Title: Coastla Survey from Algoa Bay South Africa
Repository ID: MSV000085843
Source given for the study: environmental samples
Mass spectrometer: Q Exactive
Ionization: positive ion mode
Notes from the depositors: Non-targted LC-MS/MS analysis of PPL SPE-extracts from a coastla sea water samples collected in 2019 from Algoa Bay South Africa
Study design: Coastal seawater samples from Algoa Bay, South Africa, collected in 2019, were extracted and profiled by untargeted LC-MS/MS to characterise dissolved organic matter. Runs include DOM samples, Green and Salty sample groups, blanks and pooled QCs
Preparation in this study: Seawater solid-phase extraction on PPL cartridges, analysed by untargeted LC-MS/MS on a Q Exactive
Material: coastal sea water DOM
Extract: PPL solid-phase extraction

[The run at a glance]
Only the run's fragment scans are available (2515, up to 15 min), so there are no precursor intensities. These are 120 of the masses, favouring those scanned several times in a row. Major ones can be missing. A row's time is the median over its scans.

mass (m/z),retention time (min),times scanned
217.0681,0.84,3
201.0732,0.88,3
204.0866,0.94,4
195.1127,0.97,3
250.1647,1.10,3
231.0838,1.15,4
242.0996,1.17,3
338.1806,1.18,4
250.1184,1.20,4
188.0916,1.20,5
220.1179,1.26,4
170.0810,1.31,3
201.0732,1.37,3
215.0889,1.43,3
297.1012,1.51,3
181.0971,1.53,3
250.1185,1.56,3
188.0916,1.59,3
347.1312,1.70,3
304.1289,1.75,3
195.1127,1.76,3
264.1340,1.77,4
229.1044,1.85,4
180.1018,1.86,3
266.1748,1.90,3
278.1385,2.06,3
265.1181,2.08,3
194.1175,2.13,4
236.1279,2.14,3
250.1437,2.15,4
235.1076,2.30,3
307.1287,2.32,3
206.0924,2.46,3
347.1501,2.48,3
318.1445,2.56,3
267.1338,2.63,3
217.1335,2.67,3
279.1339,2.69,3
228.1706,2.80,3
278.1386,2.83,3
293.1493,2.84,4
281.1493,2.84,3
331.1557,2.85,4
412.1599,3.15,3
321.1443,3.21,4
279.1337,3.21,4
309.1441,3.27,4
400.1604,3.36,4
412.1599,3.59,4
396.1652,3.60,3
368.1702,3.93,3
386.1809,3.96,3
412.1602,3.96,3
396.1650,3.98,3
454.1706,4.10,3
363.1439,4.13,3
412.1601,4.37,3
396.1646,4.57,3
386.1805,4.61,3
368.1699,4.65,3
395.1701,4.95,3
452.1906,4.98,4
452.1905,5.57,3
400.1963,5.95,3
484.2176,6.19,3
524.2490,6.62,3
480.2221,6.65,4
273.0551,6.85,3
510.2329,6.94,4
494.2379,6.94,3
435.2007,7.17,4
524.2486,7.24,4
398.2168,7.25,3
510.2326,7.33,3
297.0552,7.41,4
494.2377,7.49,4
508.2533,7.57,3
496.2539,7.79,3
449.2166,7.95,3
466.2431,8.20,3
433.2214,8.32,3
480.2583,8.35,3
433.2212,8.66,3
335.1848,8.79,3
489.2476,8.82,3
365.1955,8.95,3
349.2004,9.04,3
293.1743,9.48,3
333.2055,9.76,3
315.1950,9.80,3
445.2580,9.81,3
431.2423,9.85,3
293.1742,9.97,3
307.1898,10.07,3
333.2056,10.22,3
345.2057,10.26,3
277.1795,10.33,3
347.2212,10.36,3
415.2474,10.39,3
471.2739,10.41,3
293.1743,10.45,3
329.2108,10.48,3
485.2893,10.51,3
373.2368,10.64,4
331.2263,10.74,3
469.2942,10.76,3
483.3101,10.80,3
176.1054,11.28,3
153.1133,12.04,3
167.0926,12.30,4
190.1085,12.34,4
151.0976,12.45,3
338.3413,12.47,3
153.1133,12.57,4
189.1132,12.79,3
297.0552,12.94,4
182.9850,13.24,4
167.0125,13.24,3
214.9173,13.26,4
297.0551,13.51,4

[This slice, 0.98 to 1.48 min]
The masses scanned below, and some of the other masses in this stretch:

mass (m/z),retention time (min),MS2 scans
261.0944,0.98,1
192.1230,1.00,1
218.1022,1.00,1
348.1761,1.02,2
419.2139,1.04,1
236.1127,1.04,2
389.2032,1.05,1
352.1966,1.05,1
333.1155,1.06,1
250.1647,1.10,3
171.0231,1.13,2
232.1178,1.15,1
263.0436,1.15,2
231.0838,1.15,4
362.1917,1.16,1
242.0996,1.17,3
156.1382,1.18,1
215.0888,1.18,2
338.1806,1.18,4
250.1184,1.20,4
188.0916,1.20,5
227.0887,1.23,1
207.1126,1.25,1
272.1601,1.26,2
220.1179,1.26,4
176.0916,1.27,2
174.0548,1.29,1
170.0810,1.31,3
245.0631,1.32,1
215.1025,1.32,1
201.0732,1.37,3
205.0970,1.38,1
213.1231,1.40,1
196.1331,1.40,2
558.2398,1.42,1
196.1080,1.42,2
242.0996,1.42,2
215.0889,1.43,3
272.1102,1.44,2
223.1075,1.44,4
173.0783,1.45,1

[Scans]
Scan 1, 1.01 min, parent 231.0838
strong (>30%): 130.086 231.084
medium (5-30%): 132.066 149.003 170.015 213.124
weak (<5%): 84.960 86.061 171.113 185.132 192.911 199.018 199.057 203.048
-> Tentative composition C8H16NaO6+. The call may need more than this one scan.

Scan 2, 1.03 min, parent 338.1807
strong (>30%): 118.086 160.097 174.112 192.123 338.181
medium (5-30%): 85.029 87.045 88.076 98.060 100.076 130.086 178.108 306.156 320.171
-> Composition C14H28NO8+; not identified further. Estimated probability 0.96.
Annotated peaks:
- 85.029 = C4H5O2+
- 87.045 = C4H7O2+
- 88.076 = C4H10NO+
- 98.060 = C5H8NO+
- 100.076 = C5H10NO+
- 118.086 = C5H12NO2+
- 130.086 = C6H12NO2+
- 160.097 = C7H14NO3+ (loss of C7H14O5)
- 174.112 = C8H16NO3+ (loss of C6H12O5)
- 178.108 = C7H16NO4+ (loss of C7H12O4)
- 192.123 = C8H18NO4+ (loss of C6H10O4)
- 306.156 = C13H24NO7+ (loss of CH4O)
- 320.171 = C14H26NO7+ (loss of H2O)
- 338.181 = precursor

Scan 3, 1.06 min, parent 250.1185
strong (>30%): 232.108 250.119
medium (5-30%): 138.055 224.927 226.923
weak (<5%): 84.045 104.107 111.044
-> Tentative composition C12H16N3O3+. Estimated probability 0.77.
Annotated peaks:
- 84.045 = C4H6NO+ (loss of C8H10N2O2)
- 111.044 = C6H7O2+ (loss of C6H9N3O)
- 138.055 = C7H8NO2+ (loss of C5H8N2O)
- 232.108 = C12H14N3O2+ (loss of H2O)
- 250.119 = precursor

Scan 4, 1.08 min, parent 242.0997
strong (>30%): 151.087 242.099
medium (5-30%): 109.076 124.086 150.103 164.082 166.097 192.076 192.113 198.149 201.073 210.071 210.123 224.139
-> Fragments with one fitting formula: 150.103 C8H12N3+, 109.076 C6H9N2+.

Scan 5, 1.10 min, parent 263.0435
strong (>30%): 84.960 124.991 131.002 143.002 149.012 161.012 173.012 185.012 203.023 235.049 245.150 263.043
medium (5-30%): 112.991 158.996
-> Likely metal adduct ion. Estimated probability 0.86.

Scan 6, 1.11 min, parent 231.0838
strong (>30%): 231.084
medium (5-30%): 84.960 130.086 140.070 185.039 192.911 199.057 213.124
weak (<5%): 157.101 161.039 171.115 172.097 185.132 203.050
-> Tentative composition C8H16NaO6+. The call may need more than this one scan.

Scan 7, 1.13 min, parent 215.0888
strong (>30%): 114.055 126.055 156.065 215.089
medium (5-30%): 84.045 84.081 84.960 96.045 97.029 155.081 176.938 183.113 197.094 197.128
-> Unassigned.

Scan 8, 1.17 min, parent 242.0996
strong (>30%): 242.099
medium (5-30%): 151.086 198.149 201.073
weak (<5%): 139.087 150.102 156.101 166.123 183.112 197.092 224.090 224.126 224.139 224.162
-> Tentative composition C9H17NNaO5+. A better scan would help confirm this.

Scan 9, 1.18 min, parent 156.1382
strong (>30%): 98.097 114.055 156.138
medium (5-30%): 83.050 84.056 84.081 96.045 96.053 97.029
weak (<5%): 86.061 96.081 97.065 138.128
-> Likely formula C9H17NO ([M+H]+, ion C9H18NO+). Estimated probability 0.81.
Annotated peaks:
- 83.050 = C5H7O+ (loss of C4H11N)
- 84.081 = C5H10N+ (loss of C4H8O)
- 86.061 = C4H8NO+ (loss of C5H10)
- 96.081 = C6H10N+ (loss of C3H8O)
- 97.065 = C6H9O+ (loss of C3H9N)
- 98.097 = C6H12N+ (loss of C3H6O)
- 138.128 = C9H16N+ (loss of H2O)
- 156.138 = precursor

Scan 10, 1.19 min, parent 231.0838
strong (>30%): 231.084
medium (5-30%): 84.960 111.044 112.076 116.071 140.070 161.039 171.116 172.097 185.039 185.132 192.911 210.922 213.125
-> Tentative composition C8H16NaO6+. The call may need more than this one scan.

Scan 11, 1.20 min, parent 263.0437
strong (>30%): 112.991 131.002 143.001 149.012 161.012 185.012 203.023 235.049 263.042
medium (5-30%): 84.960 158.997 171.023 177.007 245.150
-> Likely metal adduct ion. Estimated probability 0.86.

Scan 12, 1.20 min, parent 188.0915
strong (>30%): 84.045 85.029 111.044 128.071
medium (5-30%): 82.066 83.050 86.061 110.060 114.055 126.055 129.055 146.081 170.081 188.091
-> Composition C8H14NO4+; not identified further. Possibly formed in the source. Estimated probability 1.00.
Annotated peaks:
- 82.066 = C5H8N+ (loss of C3H6O4)
- 83.050 = C5H7O+ (loss of C3H7NO3)
- 84.045 = C4H6NO+ (loss of C4H8O3)
- 85.029 = C4H5O2+ (loss of C4H9NO2)
- 86.061 = C4H8NO+ (loss of C4H6O3)
- 110.060 = C6H8NO+ (loss of C2H6O3)
- 111.044 = C6H7O2+ (loss of C2H7NO2)
- 114.055 = C5H8NO2+ (loss of C3H6O2)
- 126.055 = C6H8NO2+ (loss of C2H6O2)
- 128.071 = C6H10NO2+ (loss of C2H4O2)
- 129.055 = C6H9O3+ (loss of C2H5NO)
- 146.081 = C6H12NO3+ (loss of C2H2O)
- 170.081 = C8H12NO3+ (loss of H2O)
- 188.091 = precursor

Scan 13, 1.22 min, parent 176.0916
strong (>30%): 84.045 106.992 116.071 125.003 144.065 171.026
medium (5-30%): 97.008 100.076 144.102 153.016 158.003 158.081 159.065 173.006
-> Likely formula C7H13NO4 ([M+H]+, ion C7H14NO4+). Estimated probability 0.92.
Annotated peaks:
- 84.045 = C4H6NO+ (loss of C3H8O3)
- 100.076 = C5H10NO+ (loss of C2H4O3)
- 116.071 = C5H10NO2+ (loss of C2H4O2)
- 144.065 = C6H10NO3+ (loss of CH4O)
- 158.081 = C7H12NO3+ (loss of H2O)
- 159.065 = C7H11O4+ (loss of NH3)
Ranked candidates for C7H13NO4 [M+H]+:
- dimethyl 2-aminopentanedioate, COC(=O)CCC(N)C(=O)OC (0.43)
- Poly(gamma-ethyl L-glutamate), CCOC(=O)CCC(N)C(=O)O (0.04)
- something else (0.53)

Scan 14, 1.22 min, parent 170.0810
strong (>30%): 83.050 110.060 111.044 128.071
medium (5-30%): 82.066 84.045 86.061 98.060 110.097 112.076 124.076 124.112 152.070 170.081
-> Composition C8H12NO3+; not identified further. Possibly formed in the source. Estimated probability 1.00.
Annotated peaks:
- 82.066 = C5H8N+ (loss of C3H4O3)
- 83.050 = C5H7O+ (loss of C3H5NO2)
- 84.045 = C4H6NO+ (loss of C4H6O2)
- 86.061 = C4H8NO+ (loss of C4H4O2)
- 98.060 = C5H8NO+ (loss of C3H4O2)
- 110.060 = C6H8NO+ (loss of C2H4O2)
- 111.044 = C6H7O2+ (loss of C2H5NO)
- 112.076 = C6H10NO+ (loss of C2H2O2)
- 124.076 = C7H10NO+ (loss of CH2O2)
- 128.071 = C6H10NO2+ (loss of C2H2O)
- 152.070 = C8H10NO2+ (loss of H2O)
- 170.081 = precursor

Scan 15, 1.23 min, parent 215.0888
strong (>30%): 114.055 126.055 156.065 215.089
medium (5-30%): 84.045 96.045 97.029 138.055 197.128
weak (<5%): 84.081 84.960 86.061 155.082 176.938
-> Fragments with one fitting formula: 155.082 C7H11N2O2+, 138.055 C7H8NO2+, 84.081 C5H10N+.

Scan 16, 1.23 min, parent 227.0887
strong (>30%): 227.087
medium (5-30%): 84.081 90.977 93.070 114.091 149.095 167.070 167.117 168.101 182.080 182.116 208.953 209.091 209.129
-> Fragments with one fitting formula: 84.081 C5H10N+. Commonly read as 84.081 (lysine or pipecolate immonium), though other structures fit.

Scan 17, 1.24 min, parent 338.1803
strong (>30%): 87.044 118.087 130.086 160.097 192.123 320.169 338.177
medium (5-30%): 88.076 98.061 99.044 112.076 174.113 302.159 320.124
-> Losses from the precursor: C6H10O4 to 192.123. Fragments with one fitting formula: 174.113 C8H16NO3+, 160.097 C7H14NO3+, 130.086 C6H12NO2+, 118.087 C5H12NO2+, 112.076 C6H10NO+, 99.044 C5H7O2+, 98.061 C5H8NO+, 88.076 C4H10NO+, 87.044 C4H7O2+.

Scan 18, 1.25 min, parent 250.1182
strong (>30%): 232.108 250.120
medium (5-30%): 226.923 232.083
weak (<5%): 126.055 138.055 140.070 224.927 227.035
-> Tentative composition C12H16N3O3+. Estimated probability 0.77.
Annotated peaks:
- 126.055 = C6H8NO2+ (loss of C6H8N2O)
- 138.055 = C7H8NO2+ (loss of C5H8N2O)
- 140.070 = C7H10NO2+ (loss of C5H6N2O)
- 232.108 = C12H14N3O2+ (loss of H2O)
- 250.120 = precursor

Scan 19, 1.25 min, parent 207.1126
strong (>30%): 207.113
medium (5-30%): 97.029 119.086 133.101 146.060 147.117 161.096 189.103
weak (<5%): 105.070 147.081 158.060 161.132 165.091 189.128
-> Likely formula C11H14N2O2 ([M+H]+, ion C11H15N2O2+). Estimated probability 0.73.
Annotated peaks:
- 97.029 = C5H5O2+ (loss of C6H10N2)
- 105.070 = C8H9+ (loss of C3H6N2O2)
- 119.086 = C9H11+ (loss of C2H4N2O2)
- 146.060 = C9H8NO+ (loss of C2H7NO)
- 147.081 = C10H11O+ (loss of CH4N2O)
- 158.060 = C10H8NO+
- 165.091 = C10H13O2+ (loss of CH2N2)
- 189.103 = C11H13N2O+ (loss of H2O)
- 207.113 = precursor

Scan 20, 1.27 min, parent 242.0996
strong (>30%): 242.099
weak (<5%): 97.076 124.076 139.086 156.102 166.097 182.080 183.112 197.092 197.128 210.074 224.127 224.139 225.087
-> Tentative composition C9H17NNaO5+. Another ion of the same compound would help confirm this.

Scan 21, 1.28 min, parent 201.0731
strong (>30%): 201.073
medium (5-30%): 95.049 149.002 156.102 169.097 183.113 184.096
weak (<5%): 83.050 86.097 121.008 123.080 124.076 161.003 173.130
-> Fragments with one fitting formula: 124.076 C7H10NO+.

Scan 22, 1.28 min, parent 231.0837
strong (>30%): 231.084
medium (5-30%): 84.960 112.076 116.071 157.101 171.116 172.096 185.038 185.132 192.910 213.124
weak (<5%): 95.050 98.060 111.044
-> Fragments with one fitting formula: 112.076 C6H10NO+, 98.060 C5H8NO+, 95.050 C6H7O+.

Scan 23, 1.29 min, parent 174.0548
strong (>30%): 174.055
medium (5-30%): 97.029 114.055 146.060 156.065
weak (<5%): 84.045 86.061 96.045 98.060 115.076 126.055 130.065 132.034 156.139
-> Likely formula C10H7NO2 ([M+H]+, ion C10H8NO2+).

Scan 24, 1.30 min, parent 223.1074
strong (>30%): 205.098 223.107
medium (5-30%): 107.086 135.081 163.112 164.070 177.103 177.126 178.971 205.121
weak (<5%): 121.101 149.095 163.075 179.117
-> Likely formula C11H14N2O3 ([M+H]+, ion C11H15N2O3+). Estimated probability 0.79.
Annotated peaks:
- 107.086 = C8H11+ (loss of C3H4N2O3)
- 164.070 = C9H10NO2+ (loss of C2H5NO)
- 177.103 = C10H13N2O+ (loss of CH2O2)
- 179.117 = C10H15N2O+ (loss of CO2)
- 205.098 = C11H13N2O2+ (loss of H2O)
- 223.107 = precursor

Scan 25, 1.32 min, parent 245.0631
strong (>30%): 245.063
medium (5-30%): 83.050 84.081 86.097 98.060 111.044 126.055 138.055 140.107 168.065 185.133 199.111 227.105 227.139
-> Fragments with one fitting formula: 126.055 C6H8NO2+, 98.060 C5H8NO+, 83.050 C5H7O+.

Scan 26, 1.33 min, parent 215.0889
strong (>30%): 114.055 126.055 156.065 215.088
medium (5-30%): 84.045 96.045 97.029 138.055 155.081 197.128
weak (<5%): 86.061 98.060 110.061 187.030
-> Tentative composition C8H16NaO5+. A better scan would help confirm this. Some main peaks are unassigned, so the spectrum may be mixed.

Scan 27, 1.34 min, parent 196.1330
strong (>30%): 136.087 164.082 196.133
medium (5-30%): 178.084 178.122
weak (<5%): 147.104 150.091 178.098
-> Composition C11H18NO2+; not identified further. A better scan would help confirm this.

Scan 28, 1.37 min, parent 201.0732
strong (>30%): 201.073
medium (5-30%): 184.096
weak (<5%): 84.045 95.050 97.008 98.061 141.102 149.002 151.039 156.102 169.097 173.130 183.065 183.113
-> Fragments with one fitting formula: 98.061 C5H8NO+.

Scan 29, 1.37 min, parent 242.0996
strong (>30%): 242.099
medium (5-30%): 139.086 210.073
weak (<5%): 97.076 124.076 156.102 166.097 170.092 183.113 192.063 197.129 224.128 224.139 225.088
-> Tentative composition C9H17NNaO5+. Another ion of the same compound would help confirm this.

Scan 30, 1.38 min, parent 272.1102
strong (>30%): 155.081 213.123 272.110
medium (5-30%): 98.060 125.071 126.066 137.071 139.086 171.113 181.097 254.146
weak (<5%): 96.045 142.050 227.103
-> Tentative composition C10H19NNaO6+. Another ion of the same compound would help confirm this. Some main peaks are unassigned, so the spectrum may be mixed.

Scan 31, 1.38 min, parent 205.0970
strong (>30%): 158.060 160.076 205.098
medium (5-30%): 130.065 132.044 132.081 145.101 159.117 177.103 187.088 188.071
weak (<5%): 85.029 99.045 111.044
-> Composition C11H13N2O2+; not identified further. Estimated probability 1.00. Likely class: Indoles and derivatives.
Annotated peaks:
- 85.029 = C4H5O2+ (loss of C7H8N2)
- 99.045 = C5H7O2+ (loss of C6H6N2)
- 111.044 = C6H7O2+ (loss of C5H6N2)
- 130.065 = C9H8N+ (loss of C2H5NO2)
- 132.044 = C8H6NO+ (loss of C3H7NO)
- 132.081 = C9H10N+ (loss of C2H3NO2)
- 158.060 = C10H8NO+ (loss of CH5NO)
- 160.076 = C10H10NO+ (loss of CH3NO)
- 177.103 = C10H13N2O+ (loss of CO)
- 187.088 = C11H11N2O+ (loss of H2O)
- 188.071 = C11H10NO2+ (loss of NH3)
- 205.098 = precursor

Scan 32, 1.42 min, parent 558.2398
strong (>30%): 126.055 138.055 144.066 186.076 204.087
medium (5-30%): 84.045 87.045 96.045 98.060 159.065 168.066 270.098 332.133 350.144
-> Likely formula C22H39NO15 ([M+H]+, ion C22H40NO15+). Estimated probability 0.92. Likely class: Organooxygen compounds.
Annotated peaks:
- 84.045 = C4H6NO+
- 87.045 = C4H7O2+
- 96.045 = C5H6NO+
- 98.060 = C5H8NO+
- 126.055 = C6H8NO2+
- 138.055 = C7H8NO2+
- 144.066 = C6H10NO3+
- 159.065 = C7H11O4+
- 168.066 = C8H10NO3+
- 186.076 = C8H12NO4+
- 204.087 = C8H14NO5+
- 270.098 = C12H16NO6+
- 350.144 = C14H24NO9+

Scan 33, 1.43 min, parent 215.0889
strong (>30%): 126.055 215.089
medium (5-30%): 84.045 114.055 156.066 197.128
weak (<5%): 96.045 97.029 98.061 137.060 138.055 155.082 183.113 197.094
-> Tentative composition C8H16NaO5+. A better scan would help confirm this.

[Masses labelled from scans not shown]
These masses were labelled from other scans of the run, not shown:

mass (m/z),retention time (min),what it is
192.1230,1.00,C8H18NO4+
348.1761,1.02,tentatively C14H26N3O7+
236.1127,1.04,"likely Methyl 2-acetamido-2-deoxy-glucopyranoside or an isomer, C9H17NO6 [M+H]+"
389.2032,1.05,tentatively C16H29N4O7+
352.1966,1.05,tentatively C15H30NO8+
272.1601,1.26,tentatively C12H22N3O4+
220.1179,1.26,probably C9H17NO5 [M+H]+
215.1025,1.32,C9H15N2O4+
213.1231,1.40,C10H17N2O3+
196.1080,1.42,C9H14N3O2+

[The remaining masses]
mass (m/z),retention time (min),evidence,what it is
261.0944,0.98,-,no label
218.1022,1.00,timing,probably [M+H-H2O]+ of the molecule that gives 236.1127 (likely Methyl 2-acetamido-2-deoxy-glucopyranoside or an isomer)
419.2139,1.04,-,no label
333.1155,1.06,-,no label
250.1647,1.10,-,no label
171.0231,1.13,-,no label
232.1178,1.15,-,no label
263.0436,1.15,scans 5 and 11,probably a metal adduct ion
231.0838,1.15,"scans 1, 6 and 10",tentatively C8H16NaO6+
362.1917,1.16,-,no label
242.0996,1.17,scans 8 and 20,tentatively C9H17NNaO5+
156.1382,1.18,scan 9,probably C9H17NO [M+H]+
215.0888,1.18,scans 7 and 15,no label
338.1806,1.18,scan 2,C14H28NO8+
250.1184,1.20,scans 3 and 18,tentatively C12H16N3O3+
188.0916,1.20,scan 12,C8H14NO4+
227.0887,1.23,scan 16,no label
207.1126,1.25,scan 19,probably C11H14N2O2 [M+H]+
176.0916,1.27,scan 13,probably C7H13NO4 [M+H]+
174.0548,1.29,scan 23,probably C10H7NO2 [M+H]+
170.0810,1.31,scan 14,C8H12NO3+
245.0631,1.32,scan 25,no label
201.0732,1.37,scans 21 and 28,no label
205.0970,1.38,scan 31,C11H13N2O2+
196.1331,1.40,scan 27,probably C11H18NO2+
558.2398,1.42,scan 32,probably C22H39NO15 [M+H]+
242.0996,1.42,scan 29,tentatively C9H17NNaO5+
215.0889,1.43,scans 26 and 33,tentatively C8H16NaO5+ (the spectrum may be mixed)
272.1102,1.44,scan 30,tentatively C10H19NNaO6+ (the spectrum may be mixed)
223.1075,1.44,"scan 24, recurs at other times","probably C11H14N2O3 [M+H]+ (perhaps background, or a peak's tail)"
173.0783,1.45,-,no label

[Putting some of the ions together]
- At 1.04 min, 2 masses probably come from one molecule, likely Methyl 2-acetamido-2-deoxy-glucopyranoside or an isomer (C9H17NO6): 236.1127 [M+H]+ and 218.1022 [M+H-H2O]+.